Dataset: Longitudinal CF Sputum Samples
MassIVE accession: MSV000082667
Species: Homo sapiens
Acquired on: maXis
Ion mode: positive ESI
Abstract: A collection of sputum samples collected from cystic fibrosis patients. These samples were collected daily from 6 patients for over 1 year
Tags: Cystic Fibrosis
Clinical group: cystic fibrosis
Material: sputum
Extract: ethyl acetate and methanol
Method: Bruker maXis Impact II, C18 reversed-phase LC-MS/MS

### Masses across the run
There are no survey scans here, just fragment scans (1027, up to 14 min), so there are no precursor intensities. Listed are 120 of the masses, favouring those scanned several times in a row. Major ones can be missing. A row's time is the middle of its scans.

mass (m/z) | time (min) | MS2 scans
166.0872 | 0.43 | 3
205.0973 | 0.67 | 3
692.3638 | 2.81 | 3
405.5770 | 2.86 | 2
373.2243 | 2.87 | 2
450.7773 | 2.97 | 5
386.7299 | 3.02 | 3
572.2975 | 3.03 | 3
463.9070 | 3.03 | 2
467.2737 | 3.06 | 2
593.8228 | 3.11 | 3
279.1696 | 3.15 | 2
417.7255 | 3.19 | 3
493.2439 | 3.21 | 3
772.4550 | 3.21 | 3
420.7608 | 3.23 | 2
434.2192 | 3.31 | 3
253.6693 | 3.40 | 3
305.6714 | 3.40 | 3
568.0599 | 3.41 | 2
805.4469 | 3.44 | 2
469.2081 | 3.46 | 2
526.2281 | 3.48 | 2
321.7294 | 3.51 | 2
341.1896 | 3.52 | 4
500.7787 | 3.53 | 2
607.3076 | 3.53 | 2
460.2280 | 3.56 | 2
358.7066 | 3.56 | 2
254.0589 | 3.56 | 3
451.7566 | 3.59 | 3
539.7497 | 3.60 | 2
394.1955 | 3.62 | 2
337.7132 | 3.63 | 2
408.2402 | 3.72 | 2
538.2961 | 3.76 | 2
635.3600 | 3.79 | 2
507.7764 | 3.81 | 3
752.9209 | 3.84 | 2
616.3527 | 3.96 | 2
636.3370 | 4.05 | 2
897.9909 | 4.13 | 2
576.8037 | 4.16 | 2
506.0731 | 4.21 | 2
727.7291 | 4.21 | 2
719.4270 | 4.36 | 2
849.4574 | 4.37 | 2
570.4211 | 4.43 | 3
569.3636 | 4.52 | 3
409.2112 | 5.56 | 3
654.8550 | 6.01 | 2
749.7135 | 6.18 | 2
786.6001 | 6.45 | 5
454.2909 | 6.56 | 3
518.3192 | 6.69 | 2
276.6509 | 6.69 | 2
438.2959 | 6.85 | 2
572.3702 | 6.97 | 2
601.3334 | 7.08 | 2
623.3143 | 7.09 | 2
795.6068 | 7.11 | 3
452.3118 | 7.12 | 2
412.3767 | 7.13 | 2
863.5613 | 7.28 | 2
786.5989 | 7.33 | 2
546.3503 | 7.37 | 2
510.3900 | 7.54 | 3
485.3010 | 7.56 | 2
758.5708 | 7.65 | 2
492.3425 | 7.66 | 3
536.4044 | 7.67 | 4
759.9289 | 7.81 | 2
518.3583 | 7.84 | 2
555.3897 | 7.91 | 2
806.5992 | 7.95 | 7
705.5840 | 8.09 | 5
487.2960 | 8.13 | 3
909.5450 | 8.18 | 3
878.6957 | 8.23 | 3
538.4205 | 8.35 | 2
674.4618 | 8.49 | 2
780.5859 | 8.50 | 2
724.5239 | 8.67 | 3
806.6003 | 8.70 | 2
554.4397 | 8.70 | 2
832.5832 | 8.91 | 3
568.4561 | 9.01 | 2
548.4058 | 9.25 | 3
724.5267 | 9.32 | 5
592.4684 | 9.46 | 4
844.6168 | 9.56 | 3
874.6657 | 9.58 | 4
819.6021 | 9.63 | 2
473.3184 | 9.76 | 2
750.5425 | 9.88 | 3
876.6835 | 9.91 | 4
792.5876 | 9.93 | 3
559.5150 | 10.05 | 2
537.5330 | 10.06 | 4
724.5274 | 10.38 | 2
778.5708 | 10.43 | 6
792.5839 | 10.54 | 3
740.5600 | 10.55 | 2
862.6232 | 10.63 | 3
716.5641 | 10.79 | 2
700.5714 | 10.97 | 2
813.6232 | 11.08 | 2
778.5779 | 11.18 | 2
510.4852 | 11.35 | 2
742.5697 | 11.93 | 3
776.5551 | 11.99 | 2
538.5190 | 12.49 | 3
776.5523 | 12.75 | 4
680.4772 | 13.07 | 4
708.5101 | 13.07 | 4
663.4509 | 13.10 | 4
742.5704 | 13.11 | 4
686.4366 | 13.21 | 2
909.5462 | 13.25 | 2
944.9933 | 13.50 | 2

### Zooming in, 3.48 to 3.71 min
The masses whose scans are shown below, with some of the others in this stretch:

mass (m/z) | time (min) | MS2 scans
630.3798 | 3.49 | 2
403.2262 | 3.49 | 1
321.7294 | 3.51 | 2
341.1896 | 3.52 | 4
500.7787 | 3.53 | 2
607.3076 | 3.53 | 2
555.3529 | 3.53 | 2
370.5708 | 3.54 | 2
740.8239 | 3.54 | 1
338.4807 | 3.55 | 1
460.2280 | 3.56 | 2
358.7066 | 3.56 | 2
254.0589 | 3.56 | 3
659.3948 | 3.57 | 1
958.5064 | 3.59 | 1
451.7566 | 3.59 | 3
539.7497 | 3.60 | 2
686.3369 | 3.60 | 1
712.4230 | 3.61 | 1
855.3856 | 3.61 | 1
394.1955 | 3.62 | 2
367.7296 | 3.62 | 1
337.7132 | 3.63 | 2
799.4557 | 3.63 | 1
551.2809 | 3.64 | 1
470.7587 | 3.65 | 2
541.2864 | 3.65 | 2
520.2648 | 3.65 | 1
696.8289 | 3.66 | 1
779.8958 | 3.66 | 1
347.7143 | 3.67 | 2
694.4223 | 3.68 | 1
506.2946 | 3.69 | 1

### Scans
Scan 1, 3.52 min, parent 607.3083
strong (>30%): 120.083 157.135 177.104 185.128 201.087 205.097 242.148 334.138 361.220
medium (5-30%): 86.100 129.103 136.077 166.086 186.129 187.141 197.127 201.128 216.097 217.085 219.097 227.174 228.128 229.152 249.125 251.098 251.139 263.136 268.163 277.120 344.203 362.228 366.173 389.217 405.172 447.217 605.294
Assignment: C28H43N6O9+; most likely C28H42N6O9 as [M+H]+. No structure assigned.
Structure candidates for C28H42N6O9 [M+H]+, most likely first: CC(C)CC(NC(=O)C(C)N)C(=O)NCC(=O)NC(Cc1ccccc1)C(=O)NC(CCC(=O)O)C(=O)NC(C)C(=O)O (in silico) (11%) | none of these (89%)
Peak formulas, by exact mass: 129.103 C6H13N2O+ | 166.086 C9H12NO2+ | 185.128 C9H17N2O2+ | 197.127 C8H15N5O+• | 201.087 C8H13N2O4+ | 201.128 C14H17O+ | 205.097 C11H13N2O2+ | 217.085 C13H13O3+ | 219.097 C8H15N2O5+ | 242.148 C9H18N6O2+• | 249.125 C16H15N3+• | 251.098 C7H15N4O6+ | 251.139 C13H19N2O3+ | 277.120 C15H13N6+ | 344.203 C12H30N3O8+ | 362.228 C16H32N3O6+ | 405.172 C14H25N6O8+ | 447.217 C17H31N6O8+

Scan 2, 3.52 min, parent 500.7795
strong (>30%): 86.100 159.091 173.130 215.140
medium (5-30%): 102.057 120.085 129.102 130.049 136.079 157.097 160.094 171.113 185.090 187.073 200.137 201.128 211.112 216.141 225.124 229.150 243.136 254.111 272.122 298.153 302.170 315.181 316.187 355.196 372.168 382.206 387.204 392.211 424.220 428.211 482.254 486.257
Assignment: By mass alone: 159.091 C10H11N2+, 130.049 C5H8NO3+. Possible markers: 159.091 (tryptophan immonium). Formula: undetermined. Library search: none.

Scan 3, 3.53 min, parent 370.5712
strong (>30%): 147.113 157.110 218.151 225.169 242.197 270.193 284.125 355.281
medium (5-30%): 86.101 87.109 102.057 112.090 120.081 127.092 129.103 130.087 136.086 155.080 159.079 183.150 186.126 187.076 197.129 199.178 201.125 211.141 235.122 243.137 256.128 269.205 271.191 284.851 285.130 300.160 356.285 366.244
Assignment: By mass alone: 136.086 C7H10N3+, 120.081 C8H10N+. Possible markers: 120.081 (phenylalanine immonium). Formula: undetermined. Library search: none.

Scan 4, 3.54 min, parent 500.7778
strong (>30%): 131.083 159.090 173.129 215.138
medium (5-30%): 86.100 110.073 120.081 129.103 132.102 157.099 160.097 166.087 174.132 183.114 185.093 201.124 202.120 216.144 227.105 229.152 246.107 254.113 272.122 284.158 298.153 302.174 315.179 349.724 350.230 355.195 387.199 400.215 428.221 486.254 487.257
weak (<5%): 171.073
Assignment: By mass alone: 166.087 C9H12NO2+, 160.097 C7H14NO3+, 132.102 C6H14NO2+, 120.081 C8H10N+. Formula: undetermined. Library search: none.

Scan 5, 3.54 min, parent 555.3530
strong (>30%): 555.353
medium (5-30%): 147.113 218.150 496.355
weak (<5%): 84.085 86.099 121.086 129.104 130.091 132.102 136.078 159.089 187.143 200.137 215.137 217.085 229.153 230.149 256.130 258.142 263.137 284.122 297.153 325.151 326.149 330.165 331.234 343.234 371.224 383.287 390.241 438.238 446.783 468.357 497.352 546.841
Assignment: By mass alone: 132.102 C6H14NO2+, 121.086 C5H13O3+. Formula: undetermined. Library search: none.

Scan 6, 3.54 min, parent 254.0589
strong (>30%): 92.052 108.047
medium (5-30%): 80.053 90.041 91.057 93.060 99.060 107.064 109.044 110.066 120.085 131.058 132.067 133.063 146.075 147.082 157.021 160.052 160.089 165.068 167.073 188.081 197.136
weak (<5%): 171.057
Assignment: Ion formula C10H12N3O3S+; adduct and structure open. This scan alone may not settle the call.

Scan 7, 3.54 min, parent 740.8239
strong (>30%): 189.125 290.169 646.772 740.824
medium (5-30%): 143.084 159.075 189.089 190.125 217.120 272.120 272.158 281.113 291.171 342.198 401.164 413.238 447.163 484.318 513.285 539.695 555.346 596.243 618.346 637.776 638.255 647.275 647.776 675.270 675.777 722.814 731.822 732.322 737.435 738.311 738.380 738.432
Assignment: Mass differences fit H2O to 722.814. By mass alone: 159.075 C6H11N2O3+. Formula: undetermined. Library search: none.

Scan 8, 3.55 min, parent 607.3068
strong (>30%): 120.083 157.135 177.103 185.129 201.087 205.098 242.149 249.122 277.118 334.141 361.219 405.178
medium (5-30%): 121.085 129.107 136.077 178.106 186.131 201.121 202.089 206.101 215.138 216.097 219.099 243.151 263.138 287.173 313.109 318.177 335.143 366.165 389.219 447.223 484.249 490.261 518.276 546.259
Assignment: C28H43N6O9+; most likely C28H42N6O9 as [M+H]+. No structure assigned.
Structure candidates for C28H42N6O9 [M+H]+, most likely first: CC(C)CC(NC(=O)C(C)N)C(=O)NCC(=O)NC(Cc1ccccc1)C(=O)NC(CCC(=O)O)C(=O)NC(C)C(=O)O (in silico) (11%) | none of these (89%)
Peak formulas, by exact mass: 185.129 C9H17N2O2+ | 215.138 C10H19N2O3+ | 216.097 C8H14N3O4+ | 219.099 C9H11N6O+ | 242.149 C11H20N3O3+ | 249.122 C13H17N2O3+ | 263.138 C14H19N2O3+ | 318.177 C12H24N5O5+ | 361.219 C14H29N6O5+ | 366.165 C17H24N3O6+ | 405.178 C19H25N4O6+ | 447.223 C22H31N4O6+ | 490.261 C21H38N4O9+•

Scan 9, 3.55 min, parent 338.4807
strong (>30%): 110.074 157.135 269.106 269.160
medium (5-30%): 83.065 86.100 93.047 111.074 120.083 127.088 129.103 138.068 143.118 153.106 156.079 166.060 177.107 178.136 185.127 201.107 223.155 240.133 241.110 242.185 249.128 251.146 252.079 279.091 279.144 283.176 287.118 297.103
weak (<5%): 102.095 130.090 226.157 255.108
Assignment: By mass alone: 129.103 C6H13N2O+. Formula: undetermined. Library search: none.

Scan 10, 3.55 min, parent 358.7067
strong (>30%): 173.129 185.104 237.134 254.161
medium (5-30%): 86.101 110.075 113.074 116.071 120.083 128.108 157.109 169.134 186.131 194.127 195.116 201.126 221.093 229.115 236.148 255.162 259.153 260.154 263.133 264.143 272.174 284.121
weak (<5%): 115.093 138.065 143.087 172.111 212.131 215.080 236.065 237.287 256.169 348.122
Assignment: By mass alone: 128.108 C7H14NO+, 116.071 C5H10NO2+. Formula: undetermined. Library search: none.

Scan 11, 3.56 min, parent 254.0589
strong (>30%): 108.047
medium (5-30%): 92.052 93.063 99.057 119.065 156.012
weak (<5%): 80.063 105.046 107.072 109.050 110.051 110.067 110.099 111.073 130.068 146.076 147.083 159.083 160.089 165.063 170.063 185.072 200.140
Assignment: Ion formula C10H12N3O3S+; adduct and structure open. This scan alone may not settle the call.

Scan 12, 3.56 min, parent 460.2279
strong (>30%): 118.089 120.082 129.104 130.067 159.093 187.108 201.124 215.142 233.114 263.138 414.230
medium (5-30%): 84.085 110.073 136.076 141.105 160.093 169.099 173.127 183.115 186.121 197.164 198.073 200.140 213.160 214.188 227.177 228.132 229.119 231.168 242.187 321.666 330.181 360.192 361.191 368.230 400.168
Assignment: By mass alone: 136.076 C8H10NO+. Possible markers: 136.076 (tyrosine immonium). Formula: undetermined. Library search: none.

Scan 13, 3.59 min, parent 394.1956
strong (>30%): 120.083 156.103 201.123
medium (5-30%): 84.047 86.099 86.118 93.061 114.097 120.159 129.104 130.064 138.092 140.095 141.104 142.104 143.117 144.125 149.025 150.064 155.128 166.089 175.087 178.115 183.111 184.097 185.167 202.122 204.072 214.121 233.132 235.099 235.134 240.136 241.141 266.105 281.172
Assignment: C19H28N3O6+; most likely C19H27N3O6 as [M+H]+. No structure assigned.

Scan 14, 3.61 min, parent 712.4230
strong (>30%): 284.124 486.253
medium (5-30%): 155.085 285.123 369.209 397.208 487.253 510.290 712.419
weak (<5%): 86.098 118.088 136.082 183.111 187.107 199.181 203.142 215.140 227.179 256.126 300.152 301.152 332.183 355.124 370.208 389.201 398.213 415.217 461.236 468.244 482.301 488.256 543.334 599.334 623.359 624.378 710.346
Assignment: C33H58N7O10+; most likely C33H57N7O10 as [M+H]+. No structure assigned. Likely class: Carboxylic acids and derivatives.
Peak formulas, by exact mass: 155.085 C12H11+ | 215.140 C10H19N2O3+ | 285.123 C16H17N2O3+ | 300.152 C8H22N5O7+ | 369.209 C12H29N6O7+ | 468.244 C21H34N5O7+ | 712.419 C33H58N7O10+ (precursor)

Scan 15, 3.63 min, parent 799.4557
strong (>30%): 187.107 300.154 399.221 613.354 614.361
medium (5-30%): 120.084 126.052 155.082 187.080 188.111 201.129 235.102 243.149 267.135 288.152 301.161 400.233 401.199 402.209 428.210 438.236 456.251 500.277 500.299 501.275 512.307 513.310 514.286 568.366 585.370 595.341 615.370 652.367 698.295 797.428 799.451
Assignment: Ion formula probably C35H61N10O11+. The selected precursor is its M+2 isotope peak.

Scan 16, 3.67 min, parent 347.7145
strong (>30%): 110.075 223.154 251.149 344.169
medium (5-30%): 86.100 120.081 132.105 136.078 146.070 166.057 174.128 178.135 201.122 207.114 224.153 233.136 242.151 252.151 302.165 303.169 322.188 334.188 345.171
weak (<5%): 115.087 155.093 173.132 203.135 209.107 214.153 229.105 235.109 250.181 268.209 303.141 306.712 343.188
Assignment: By mass alone: 146.070 C8H8N3+, 120.081 C8H10N+. Possible markers: 120.081 (phenylalanine immonium). Formula: undetermined. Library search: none.

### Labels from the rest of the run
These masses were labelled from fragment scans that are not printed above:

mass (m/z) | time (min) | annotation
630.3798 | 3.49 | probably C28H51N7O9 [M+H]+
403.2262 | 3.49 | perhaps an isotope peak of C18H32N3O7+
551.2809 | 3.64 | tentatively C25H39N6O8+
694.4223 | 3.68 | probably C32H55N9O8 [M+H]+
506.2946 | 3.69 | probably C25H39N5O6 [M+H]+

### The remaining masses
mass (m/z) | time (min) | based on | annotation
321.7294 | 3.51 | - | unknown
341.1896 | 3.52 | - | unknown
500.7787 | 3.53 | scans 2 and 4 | unknown
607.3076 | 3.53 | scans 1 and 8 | probably C28H42N6O9 [M+H]+
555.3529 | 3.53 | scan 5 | unknown
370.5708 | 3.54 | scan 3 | unknown
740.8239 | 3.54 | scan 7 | unknown
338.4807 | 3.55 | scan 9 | unknown
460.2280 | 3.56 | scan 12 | unknown
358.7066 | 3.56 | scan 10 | unknown
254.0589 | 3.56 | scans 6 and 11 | probably C10H12N3O3S+
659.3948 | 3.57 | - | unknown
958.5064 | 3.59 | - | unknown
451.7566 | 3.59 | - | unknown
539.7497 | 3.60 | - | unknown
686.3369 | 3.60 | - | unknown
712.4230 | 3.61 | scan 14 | probably C33H57N7O10 [M+H]+
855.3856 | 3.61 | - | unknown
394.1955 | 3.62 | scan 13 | probably C19H27N3O6 [M+H]+
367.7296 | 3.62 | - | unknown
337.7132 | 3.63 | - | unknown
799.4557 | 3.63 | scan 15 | perhaps an isotope peak of C35H61N10O11+
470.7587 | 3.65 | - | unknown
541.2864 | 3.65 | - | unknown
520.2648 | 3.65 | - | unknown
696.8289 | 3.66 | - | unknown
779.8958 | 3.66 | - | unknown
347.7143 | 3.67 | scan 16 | unknown